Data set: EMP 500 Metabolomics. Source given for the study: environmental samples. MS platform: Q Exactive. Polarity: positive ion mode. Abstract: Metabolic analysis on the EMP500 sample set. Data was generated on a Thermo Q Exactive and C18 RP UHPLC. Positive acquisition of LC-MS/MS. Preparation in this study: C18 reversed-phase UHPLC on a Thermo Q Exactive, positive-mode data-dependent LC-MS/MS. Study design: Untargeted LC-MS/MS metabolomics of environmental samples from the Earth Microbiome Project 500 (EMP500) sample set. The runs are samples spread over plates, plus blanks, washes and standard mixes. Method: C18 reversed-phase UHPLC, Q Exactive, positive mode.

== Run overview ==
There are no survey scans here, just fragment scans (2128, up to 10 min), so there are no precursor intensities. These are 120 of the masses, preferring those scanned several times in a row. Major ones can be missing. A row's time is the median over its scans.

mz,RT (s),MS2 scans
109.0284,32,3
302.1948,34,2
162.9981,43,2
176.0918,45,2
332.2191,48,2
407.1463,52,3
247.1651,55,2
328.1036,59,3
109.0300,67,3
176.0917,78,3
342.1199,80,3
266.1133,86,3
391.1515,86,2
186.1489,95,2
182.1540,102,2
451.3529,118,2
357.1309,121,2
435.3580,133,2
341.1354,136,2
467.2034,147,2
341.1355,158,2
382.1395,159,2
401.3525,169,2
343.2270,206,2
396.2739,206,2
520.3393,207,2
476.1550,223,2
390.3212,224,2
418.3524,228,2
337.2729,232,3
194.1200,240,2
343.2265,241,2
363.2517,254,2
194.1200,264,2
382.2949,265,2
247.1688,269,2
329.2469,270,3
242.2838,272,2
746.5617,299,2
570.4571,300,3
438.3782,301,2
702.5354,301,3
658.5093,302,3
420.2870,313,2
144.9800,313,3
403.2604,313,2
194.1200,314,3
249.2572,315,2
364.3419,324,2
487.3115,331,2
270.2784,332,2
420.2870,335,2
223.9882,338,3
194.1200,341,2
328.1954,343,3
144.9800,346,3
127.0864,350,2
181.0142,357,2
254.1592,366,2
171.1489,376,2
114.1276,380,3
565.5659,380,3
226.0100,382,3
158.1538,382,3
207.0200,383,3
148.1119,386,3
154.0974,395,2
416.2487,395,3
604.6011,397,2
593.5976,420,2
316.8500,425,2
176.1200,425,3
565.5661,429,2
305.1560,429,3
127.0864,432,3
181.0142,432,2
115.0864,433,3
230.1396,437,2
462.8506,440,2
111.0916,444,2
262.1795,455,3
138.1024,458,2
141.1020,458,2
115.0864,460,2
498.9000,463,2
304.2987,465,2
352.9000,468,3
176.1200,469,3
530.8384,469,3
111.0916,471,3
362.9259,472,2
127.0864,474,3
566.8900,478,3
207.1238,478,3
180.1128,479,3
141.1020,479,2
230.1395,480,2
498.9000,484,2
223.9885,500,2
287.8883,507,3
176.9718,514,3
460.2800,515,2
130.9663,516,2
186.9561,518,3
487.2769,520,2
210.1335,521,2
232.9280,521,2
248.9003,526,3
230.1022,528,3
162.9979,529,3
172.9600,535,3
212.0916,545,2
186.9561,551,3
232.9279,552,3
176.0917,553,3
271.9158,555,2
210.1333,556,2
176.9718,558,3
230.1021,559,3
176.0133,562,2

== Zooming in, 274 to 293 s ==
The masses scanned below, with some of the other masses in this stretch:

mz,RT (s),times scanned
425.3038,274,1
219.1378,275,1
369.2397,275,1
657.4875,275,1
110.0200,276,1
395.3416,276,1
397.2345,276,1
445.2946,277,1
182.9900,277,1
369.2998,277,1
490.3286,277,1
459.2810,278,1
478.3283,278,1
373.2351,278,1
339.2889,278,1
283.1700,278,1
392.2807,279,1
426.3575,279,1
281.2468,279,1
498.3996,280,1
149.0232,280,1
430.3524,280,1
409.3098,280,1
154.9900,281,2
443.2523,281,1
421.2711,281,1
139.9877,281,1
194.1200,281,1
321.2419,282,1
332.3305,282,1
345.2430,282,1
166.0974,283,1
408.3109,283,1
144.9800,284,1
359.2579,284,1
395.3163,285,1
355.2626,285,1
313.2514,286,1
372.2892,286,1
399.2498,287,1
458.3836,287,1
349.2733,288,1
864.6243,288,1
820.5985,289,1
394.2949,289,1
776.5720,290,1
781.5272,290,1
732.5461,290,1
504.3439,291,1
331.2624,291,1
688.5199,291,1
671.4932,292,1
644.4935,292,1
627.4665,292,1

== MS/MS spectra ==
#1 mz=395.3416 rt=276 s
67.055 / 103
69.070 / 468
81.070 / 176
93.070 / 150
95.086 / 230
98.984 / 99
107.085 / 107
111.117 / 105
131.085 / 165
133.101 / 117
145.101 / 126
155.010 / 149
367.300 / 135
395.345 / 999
By mass alone: 145.101 C11H13+, 133.101 C10H13+, 131.085 C10H11+, 111.117 C8H15+, 107.085 C8H11+, 95.086 C7H11+, 93.070 C7H9+, 81.070 C6H9+, 69.070 C5H9+, 67.055 C5H7+. Formula candidates: C27H43N2+, score 0.31. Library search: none.

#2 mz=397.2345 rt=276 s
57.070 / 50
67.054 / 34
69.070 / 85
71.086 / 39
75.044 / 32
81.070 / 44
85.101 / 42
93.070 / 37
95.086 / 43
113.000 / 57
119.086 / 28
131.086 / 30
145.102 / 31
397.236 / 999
Tentative composition C23H34NaO4+. Confidence 0.68.
Annotated peaks:
  57.070 C4H9+
  67.054 C5H7+
  69.070 C5H9+
  71.086 C5H11+
  75.044 C3H7O2+
  81.070 C6H9+
  85.101 C6H13+
  93.070 C7H9+
  95.086 C7H11+
  119.086 C9H11+
  131.086 C10H11+
  145.102 C11H13+
  397.236 C23H34NaO4+ (precursor)
Candidates for C23H34O4 [M+Na]+, with the chance of each:
  21-acetoxypregnenolone, CC(=O)OCC(=O)C1CCC2C3CC=C4CC(O)CCC4(C)C3CCC12C, p=0.10
  none of these, p=0.90

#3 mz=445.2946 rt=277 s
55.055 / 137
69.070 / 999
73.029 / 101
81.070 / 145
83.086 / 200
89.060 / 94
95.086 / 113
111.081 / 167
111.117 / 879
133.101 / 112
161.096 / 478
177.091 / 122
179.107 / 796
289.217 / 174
The ion is C27H41O5+. Confidence 0.91.
Annotated peaks:
  55.055 C4H7+
  69.070 C5H9+
  73.029 C3H5O2+
  81.070 C6H9+
  83.086 C6H11+
  95.086 C7H11+
  111.081 C7H11O+
  111.117 C8H15+
  133.101 C10H13+
  161.096 C11H13O+
  177.091 C11H13O2+
  179.107 C11H15O2+
  289.217 C19H29O2+

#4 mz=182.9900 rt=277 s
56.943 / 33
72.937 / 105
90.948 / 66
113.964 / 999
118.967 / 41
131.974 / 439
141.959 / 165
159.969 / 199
Reads as inorganic or metal-containing ion. Confidence 0.80.

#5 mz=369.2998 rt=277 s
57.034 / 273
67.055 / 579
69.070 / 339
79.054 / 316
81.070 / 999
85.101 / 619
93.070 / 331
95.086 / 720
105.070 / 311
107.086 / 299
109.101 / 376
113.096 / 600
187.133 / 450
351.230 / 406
Tentative composition C22H41O4+. Confidence 0.69.
Annotated peaks:
  57.034 C3H5O+
  67.055 C5H7+
  69.070 C5H9+
  79.054 C6H7+
  81.070 C6H9+
  85.101 C6H13+
  93.070 C7H9+
  95.086 C7H11+
  105.070 C8H9+
  107.086 C8H11+
  109.101 C8H13+
  113.096 C7H13O+
  187.133 C10H19O3+

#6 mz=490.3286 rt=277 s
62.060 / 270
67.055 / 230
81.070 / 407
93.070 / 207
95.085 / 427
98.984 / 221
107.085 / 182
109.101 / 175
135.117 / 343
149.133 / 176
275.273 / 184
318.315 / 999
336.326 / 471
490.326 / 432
Ion C25H49NO6P+, likely [M+H]+ of C25H48NO6P; structure open. Confidence 0.89. Likely class: Glycerophospholipids.
Annotated peaks:
  62.060 C2H8NO+
  67.055 C5H7+
  81.070 C6H9+
  93.070 C7H9+
  95.085 C7H11+
  98.984 H4O4P+
  107.085 C8H11+
  109.101 C8H13+
  135.117 C10H15+
  149.133 C11H17+
  275.273 C20H35+
  318.315 C22H40N+
  336.326 C22H42NO+
  490.326 C25H49NO6P+ (precursor)
Candidates for C25H48NO6P [M+H]+, with the chance of each:
  CCCCCC=CCC=CCC=CCCCCCCCNCCOP(=O)(O)OCC(O)CO (in silico), p=0.06
  none of these, p=0.94

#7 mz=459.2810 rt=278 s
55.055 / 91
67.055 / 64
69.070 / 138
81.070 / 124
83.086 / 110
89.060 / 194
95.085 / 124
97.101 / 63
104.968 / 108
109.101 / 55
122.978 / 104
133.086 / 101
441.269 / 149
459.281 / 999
Tentatively decaethylene glycol, OCCOCCOCCOCCOCCOCCOCCOCCOCCOCCO (C20H42O11, [M+H]+). A better scan would help confirm this. Confidence 0.67.
Annotated peaks:
  55.055 C4H7+
  67.055 C5H7+
  69.070 C5H9+
  81.070 C6H9+
  83.086 C6H11+
  89.060 C4H9O2+
  95.085 C7H11+
  97.101 C7H13+
  109.101 C8H13+
  133.086 C6H13O3+
  441.269 C20H41O10+ (loss of H2O)
  459.281 C20H43O11+ (precursor)
Candidates for C20H42O11 [M+H]+, with the chance of each:
  decaethylene glycol, OCCOCCOCCOCCOCCOCCOCCOCCOCCOCCO, p=0.67
  none of these, p=0.33

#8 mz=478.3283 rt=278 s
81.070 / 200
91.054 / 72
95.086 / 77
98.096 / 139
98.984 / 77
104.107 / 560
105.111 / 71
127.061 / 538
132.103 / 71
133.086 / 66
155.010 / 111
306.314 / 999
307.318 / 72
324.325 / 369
Probably LPE O-19:2, C24H48NO6P, as [M+H]+. Confidence 0.77.
Annotated peaks:
  81.070 C6H9+
  91.054 C7H7+
  95.086 C7H11+
  98.096 C6H12N+
  98.984 H4O4P+
  104.107 C5H14NO+
  132.103 C6H14NO2+
  155.010 C3H8O5P+
  306.314 C21H40N+
  324.325 C21H42NO+

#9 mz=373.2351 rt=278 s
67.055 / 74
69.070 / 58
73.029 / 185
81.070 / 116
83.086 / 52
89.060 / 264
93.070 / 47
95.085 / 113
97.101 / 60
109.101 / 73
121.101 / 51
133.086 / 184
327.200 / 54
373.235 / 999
Tentative composition C21H34NaO4+. This ion alone may not settle the call. Confidence 0.60.
Annotated peaks:
  67.055 C5H7+
  69.070 C5H9+
  73.029 C3H5O2+
  81.070 C6H9+
  83.086 C6H11+
  93.070 C7H9+
  95.085 C7H11+
  97.101 C7H13+
  109.101 C8H13+
  121.101 C9H13+
  373.235 C21H34NaO4+ (precursor)

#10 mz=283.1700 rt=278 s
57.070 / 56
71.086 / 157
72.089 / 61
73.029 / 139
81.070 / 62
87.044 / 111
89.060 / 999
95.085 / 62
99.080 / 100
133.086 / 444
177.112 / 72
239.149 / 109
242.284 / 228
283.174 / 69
By mass alone: 133.086 C6H13O3+, 99.080 C6H11O+, 95.085 C7H11+, 89.060 C4H9O2+, 87.044 C4H7O2+, 81.070 C6H9+, 73.029 C3H5O2+, 71.086 C5H11+, 57.070 C4H9+. Formula: undetermined. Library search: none.

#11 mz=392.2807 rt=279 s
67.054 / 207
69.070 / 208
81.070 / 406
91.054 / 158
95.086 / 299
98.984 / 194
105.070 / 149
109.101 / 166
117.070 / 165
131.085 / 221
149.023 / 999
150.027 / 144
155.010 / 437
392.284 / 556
By mass alone: 131.085 C10H11+, 117.070 C9H9+, 109.101 C8H13+, 105.070 C8H9+, 95.086 C7H11+, 91.054 C7H7+, 81.070 C6H9+, 69.070 C5H9+, 67.054 C5H7+. Formula: undetermined. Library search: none.

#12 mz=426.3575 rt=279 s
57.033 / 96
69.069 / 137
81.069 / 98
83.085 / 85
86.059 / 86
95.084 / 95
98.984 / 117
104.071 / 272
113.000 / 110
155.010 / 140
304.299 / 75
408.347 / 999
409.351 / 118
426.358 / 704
The ion is C25H48NO4+. Confidence 0.99.
Annotated peaks:
  57.033 C3H5O+
  69.069 C5H9+
  81.069 C6H9+
  83.085 C6H11+
  86.059 C4H8NO+
  104.071 C4H10NO2+
  304.299 C21H38N+
  408.347 C25H46NO3+ (loss of H2O)
  426.358 C25H48NO4+ (precursor)

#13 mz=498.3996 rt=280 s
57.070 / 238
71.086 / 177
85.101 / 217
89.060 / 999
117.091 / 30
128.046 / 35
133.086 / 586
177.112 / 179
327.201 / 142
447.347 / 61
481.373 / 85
[M+NH4]+ of C25H52O8; a weak lead is CCCCCCCCCCCOCCOCCOCCOCCOCCOCCOCCO or something close to it. Confidence 0.53. Likely class: Organooxygen compounds.
Annotated peaks:
  57.070 C4H9+
  71.086 C5H11+
  85.101 C6H13+
  89.060 C4H9O2+
  133.086 C6H13O3+
  177.112 C8H17O4+
  327.201 C14H31O8+
  481.373 C25H53O8+ (loss of NH3)

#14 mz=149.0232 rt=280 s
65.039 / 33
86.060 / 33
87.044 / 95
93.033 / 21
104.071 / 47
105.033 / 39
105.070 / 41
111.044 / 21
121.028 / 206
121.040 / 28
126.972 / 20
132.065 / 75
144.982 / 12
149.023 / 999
Tentative composition C8H5O3+.

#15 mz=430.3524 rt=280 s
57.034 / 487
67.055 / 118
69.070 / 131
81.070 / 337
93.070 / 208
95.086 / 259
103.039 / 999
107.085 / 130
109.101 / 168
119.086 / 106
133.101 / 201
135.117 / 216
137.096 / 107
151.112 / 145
Tentative composition C24H48NO5+. Confidence 0.78.
Annotated peaks:
  57.034 C3H5O+
  67.055 C5H7+
  69.070 C5H9+
  81.070 C6H9+
  93.070 C7H9+
  95.086 C7H11+
  103.039 C4H7O3+
  107.085 C8H11+
  109.101 C8H13+
  119.086 C9H11+
  133.101 C10H13+
  135.117 C10H15+
  137.096 C9H13O+
  151.112 C10H15O+

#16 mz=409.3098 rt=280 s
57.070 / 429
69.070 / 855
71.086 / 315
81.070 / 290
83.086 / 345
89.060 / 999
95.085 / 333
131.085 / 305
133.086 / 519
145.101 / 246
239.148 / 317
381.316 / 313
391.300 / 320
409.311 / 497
Tentative composition C28H41O2+. Confidence 0.63.
Annotated peaks:
  57.070 C4H9+
  69.070 C5H9+
  71.086 C5H11+
  81.070 C6H9+
  83.086 C6H11+
  95.085 C7H11+
  131.085 C10H11+
  145.101 C11H13+
  381.316 C27H41O+ (loss of CO)
  391.300 C28H39O+ (loss of H2O)
  409.311 C28H41O2+ (precursor)

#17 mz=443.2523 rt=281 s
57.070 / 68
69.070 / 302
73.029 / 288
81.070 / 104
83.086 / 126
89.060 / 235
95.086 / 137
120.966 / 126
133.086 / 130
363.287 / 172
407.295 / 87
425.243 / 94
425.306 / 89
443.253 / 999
Losses from the precursor: H2O to 425.243, HPO3 to 363.287. By mass alone: 133.086 C6H13O3+, 95.086 C7H11+, 89.060 C4H9O2+, 83.086 C6H11+, 81.070 C6H9+, 73.029 C3H5O2+, 69.070 C5H9+, 57.070 C4H9+. Formula candidates: C25H35N2O5+, score 0.38. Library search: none.

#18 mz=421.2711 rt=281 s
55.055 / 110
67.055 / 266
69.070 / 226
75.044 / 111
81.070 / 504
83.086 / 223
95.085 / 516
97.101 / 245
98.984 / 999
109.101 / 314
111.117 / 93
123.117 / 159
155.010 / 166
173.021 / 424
Tentative composition C26H38NaO3+. This ion alone may not settle the call. Confidence 0.87.
Annotated peaks:
  55.055 C4H7+
  67.055 C5H7+
  69.070 C5H9+
  75.044 C3H7O2+
  81.070 C6H9+
  83.086 C6H11+
  95.085 C7H11+
  97.101 C7H13+
  109.101 C8H13+
  111.117 C8H15+
  123.117 C9H15+
  173.021 C8H6NaO3+

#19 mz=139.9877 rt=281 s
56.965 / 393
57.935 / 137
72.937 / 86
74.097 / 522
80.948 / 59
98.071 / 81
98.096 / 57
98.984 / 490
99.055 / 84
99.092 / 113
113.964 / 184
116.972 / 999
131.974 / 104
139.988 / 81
Reads as inorganic or metal-containing ion. Confidence 0.80.

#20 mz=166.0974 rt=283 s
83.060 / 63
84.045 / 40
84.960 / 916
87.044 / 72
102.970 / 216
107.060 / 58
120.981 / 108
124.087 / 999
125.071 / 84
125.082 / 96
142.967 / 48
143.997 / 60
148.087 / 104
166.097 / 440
Tentative composition C8H12N3O+.

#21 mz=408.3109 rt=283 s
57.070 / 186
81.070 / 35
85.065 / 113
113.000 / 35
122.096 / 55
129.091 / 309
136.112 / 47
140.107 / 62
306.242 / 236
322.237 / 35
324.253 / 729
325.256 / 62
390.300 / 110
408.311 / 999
Tentative composition C24H42NO4+. A better scan would help confirm this. Confidence 0.87.
Annotated peaks:
  57.070 C4H9+
  81.070 C6H9+
  85.065 C5H9O+
  122.096 C8H12N+
  129.091 C7H13O2+
  136.112 C9H14N+
  140.107 C8H14NO+
  306.242 C19H32NO2+
  322.237 C19H32NO3+ (loss of C5H10O)
  324.253 C19H34NO3+ (loss of C5H8O)
  390.300 C24H40NO3+ (loss of H2O)
  408.311 C24H42NO4+ (precursor)

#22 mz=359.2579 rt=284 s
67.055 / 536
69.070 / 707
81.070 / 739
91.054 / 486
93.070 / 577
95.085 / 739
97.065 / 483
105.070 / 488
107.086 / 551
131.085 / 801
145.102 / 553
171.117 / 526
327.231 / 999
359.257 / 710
The ion is C23H35O3+. Confidence 1.00.
Annotated peaks:
  67.055 C5H7+
  69.070 C5H9+
  81.070 C6H9+
  91.054 C7H7+
  93.070 C7H9+
  95.085 C7H11+
  97.065 C6H9O+
  105.070 C8H9+
  107.086 C8H11+
  131.085 C10H11+
  145.102 C11H13+
  171.117 C13H15+
  327.231 C22H31O2+ (loss of CH4O)
  359.257 C23H35O3+ (precursor)

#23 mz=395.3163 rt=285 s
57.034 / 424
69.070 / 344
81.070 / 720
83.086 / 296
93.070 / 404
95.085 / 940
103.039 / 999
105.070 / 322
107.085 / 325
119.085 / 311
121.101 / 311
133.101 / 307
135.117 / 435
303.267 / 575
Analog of MG 18:3; mass difference +42.0470, +C3H6. Formula C24H42O4, [M+H]+. The link is tentative.
Annotated peaks:
  57.034 C3H5O+
  69.070 C5H9+
  81.070 C6H9+
  83.086 C6H11+
  93.070 C7H9+
  95.085 C7H11+
  105.070 C8H9+
  107.085 C8H11+
  119.085 C9H11+
  121.101 C9H13+
  133.101 C10H13+
  135.117 C10H15+
  303.267 C21H35O+ (loss of C3H8O3)

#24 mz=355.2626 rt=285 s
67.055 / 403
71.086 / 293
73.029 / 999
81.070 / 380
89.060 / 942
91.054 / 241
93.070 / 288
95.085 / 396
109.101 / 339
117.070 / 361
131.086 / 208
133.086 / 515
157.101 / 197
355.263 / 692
The ion is C24H35O2+. A better scan would help confirm this. Confidence 0.97.
Annotated peaks:
  67.055 C5H7+
  71.086 C5H11+
  73.029 C3H5O2+
  81.070 C6H9+
  91.054 C7H7+
  93.070 C7H9+
  95.085 C7H11+
  109.101 C8H13+
  117.070 C9H9+
  131.086 C10H11+
  157.101 C12H13+
  355.263 C24H35O2+ (precursor)

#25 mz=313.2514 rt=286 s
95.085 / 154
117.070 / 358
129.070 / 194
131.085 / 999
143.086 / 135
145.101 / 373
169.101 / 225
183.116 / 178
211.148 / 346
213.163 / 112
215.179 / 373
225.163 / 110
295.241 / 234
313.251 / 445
The ion is C22H33O+. Confidence 0.99.
Annotated peaks:
  95.085 C7H11+
  117.070 C9H9+
  129.070 C10H9+
  131.085 C10H11+
  143.086 C11H11+
  145.101 C11H13+
  169.101 C13H13+
  183.116 C14H15+
  211.148 C16H19+
  213.163 C16H21+
  215.179 C16H23+ (loss of C6H10O)
  225.163 C17H21+ (loss of C5H12O)
  295.241 C22H31+ (loss of H2O)
  313.251 C22H33O+ (precursor)

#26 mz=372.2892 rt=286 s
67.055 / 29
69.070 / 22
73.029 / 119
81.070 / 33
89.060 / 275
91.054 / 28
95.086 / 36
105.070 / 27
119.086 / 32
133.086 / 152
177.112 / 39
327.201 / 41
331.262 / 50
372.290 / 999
Tentative composition C24H38NO2+. Confidence 0.83.
Annotated peaks:
  67.055 C5H7+
  69.070 C5H9+
  73.029 C3H5O2+
  81.070 C6H9+
  91.054 C7H7+
  95.086 C7H11+
  105.070 C8H9+
  119.086 C9H11+
  331.262 C22H35O2+ (loss of C2H3N)
  372.290 C24H38NO2+ (precursor)

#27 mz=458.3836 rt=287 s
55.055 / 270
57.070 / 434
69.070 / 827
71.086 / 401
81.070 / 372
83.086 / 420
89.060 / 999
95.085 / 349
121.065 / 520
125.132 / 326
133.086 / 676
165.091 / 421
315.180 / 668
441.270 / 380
By mass alone: 133.086 C6H13O3+, 125.132 C9H17+, 121.065 C8H9O+, 95.085 C7H11+, 89.060 C4H9O2+, 83.086 C6H11+, 81.070 C6H9+, 71.086 C5H11+, 69.070 C5H9+, 57.070 C4H9+, 55.055 C4H7+. Formula: undetermined. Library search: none.

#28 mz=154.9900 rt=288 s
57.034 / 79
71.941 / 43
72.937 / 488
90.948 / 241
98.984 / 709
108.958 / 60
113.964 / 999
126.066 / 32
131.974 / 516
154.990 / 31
Reads as inorganic or metal-containing ion. Confidence 0.80.

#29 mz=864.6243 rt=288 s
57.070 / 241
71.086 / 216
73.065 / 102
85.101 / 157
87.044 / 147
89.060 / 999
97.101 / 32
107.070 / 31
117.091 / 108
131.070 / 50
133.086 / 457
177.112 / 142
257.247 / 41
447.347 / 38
Ion C42H90NO16+, likely [M+NH4]+ of C42H86O16; structure open. Confidence 0.92. Likely class: Organooxygen compounds.
Annotated peaks:
  57.070 C4H9+
  71.086 C5H11+
  73.065 C4H9O+
  85.101 C6H13+
  87.044 C4H7O2+
  89.060 C4H9O2+
  117.091 C6H13O2+
  131.070 C6H11O3+
  133.086 C6H13O3+
  177.112 C8H17O4+
  257.247 C16H33O2+

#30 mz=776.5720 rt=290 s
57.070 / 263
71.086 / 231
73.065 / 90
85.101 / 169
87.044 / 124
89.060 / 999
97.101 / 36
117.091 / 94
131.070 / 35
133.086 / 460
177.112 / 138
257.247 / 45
Ion C38H82NO14+, likely [M+NH4]+ of C38H78O14; structure open. Confidence 0.93. Likely class: Organooxygen compounds.
Annotated peaks:
  57.070 C4H9+
  71.086 C5H11+
  73.065 C4H9O+
  85.101 C6H13+
  87.044 C4H7O2+
  89.060 C4H9O2+
  117.091 C6H13O2+
  133.086 C6H13O3+
  177.112 C8H17O4+
  257.247 C16H33O2+
Candidates for C38H78O14 [M+NH4]+, with the chance of each:
  CCCCCCCCCCCCOCCOCCOCCOCCOCCOCCOCCOCCOCCOCCOCCOCCOCCO, p=0.47
  none of these, p=0.53

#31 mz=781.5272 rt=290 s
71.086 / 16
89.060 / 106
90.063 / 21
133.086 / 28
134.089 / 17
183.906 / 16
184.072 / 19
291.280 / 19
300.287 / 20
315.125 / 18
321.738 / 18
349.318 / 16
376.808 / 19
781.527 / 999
Elutes with scan 30, and together they fit one molecule, C38H78O14, as [M+NH4]+ there and [M+Na]+ here. The ion is then C38H78NaO14+.

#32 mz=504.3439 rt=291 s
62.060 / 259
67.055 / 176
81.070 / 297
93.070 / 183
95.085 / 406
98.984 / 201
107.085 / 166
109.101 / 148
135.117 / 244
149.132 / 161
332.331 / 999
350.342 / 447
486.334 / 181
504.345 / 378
Tentative composition C26H51NO6P+. This ion alone may not settle the call. Confidence 0.54.
Annotated peaks:
  62.060 C2H8NO+
  67.055 C5H7+
  81.070 C6H9+
  93.070 C7H9+
  95.085 C7H11+
  98.984 H4O4P+
  107.085 C8H11+
  109.101 C8H13+
  135.117 C10H15+
  149.132 C11H17+
  332.331 C23H42N+
  350.342 C23H44NO+
  486.334 C26H49NO5P+ (loss of H2O)
  504.345 C26H51NO6P+ (precursor)

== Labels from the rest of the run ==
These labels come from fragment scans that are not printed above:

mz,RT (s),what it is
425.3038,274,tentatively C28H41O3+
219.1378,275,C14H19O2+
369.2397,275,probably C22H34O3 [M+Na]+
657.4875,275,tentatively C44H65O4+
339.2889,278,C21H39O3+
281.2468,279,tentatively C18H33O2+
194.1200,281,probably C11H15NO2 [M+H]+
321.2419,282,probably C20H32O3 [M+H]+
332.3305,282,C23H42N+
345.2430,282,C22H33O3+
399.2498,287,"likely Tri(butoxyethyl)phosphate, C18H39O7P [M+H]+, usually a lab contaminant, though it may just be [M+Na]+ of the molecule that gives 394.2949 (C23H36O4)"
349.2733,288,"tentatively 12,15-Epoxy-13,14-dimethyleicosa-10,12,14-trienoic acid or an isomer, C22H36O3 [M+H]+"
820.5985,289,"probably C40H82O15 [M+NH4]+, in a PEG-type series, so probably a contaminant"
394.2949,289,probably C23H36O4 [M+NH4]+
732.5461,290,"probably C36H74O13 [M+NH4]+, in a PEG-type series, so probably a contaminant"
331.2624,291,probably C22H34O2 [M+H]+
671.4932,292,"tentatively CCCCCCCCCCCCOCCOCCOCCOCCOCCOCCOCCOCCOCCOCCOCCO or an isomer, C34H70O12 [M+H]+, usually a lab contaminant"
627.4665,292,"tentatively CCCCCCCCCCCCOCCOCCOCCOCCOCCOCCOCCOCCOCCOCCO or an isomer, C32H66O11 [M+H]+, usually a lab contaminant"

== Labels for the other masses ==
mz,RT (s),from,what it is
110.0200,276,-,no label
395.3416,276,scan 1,no label
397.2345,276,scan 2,tentatively C23H34NaO4+
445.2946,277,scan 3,C27H41O5+
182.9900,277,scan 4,probably an inorganic or metal-containing ion
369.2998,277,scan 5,tentatively C22H41O4+
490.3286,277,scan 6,probably C25H48NO6P [M+H]+
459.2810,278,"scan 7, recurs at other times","tentatively decaethylene glycol, C20H42O11 [M+H]+, usually a lab contaminant (perhaps background, or a peak's tail)"
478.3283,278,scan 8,"likely LPE O-19:2, C24H48NO6P [M+H]+"
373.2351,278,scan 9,tentatively C21H34NaO4+
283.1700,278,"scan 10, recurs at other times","no label (perhaps background, or a peak's tail)"
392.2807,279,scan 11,no label
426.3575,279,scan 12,C25H48NO4+
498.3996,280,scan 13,"tentatively CCCCCCCCCCCOCCOCCOCCOCCOCCOCCOCCO or an isomer, C25H52O8 [M+NH4]+, usually a lab contaminant"
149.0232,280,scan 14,tentatively C8H5O3+
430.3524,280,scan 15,tentatively C24H48NO5+
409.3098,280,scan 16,tentatively C28H41O2+
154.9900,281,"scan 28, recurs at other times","probably an inorganic or metal-containing ion (perhaps background, or a peak's tail)"
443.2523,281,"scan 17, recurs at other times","no label (perhaps background, or a peak's tail)"
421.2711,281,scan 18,tentatively C26H38NaO3+
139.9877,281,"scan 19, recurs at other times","probably an inorganic or metal-containing ion (perhaps background, or a peak's tail)"
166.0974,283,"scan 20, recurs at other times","tentatively C8H12N3O+ (perhaps background, or a peak's tail)"
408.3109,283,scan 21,tentatively C24H42NO4+
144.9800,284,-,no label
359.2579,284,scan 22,C23H35O3+
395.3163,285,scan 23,probably C24H42O4 [M+H]+
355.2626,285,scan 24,probably C24H35O2+
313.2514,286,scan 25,C22H33O+
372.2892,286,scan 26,tentatively C24H38NO2+
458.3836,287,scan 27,no label
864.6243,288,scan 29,"probably C42H86O16 [M+NH4]+, in a PEG-type series, so probably a contaminant"
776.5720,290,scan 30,"probably C38H78O14 [M+NH4]+, in a PEG-type series, so probably a contaminant"
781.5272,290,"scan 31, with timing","probably [M+Na]+ of the molecule that gives 776.5720 (C38H78O14), in a PEG-type series, so probably a contaminant"
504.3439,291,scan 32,tentatively C26H51NO6P+
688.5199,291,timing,"probably [M+NH4]+ of the molecule that gives 671.4932 (C34H70O12), usually a lab contaminant"
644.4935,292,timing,"probably [M+NH4]+ of the molecule that gives 627.4665 (tentatively CCCCCCCCCCCCOCCOCCOCCOCCOCCOCCOCCOCCOCCOCCO or an isomer), usually a lab contaminant"

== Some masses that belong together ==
- At 290 s, 2 masses probably come from one molecule, C38H78O14, in a PEG-type series, so probably a contaminant: 776.5720 [M+NH4]+ and 781.5272 [M+Na]+.
- At 292 s, 2 masses probably come from one molecule, tentatively CCCCCCCCCCCCOCCOCCOCCOCCOCCOCCOCCOCCOCCOCCOCCO or an isomer (C34H70O12), usually a lab contaminant: 671.4932 [M+H]+ and 688.5199 [M+NH4]+.
- At 292 s, 2 masses probably come from one molecule, tentatively CCCCCCCCCCCCOCCOCCOCCOCCOCCOCCOCCOCCOCCOCCO or an isomer (C32H66O11), usually a lab contaminant: 627.4665 [M+H]+ and 644.4935 [M+NH4]+.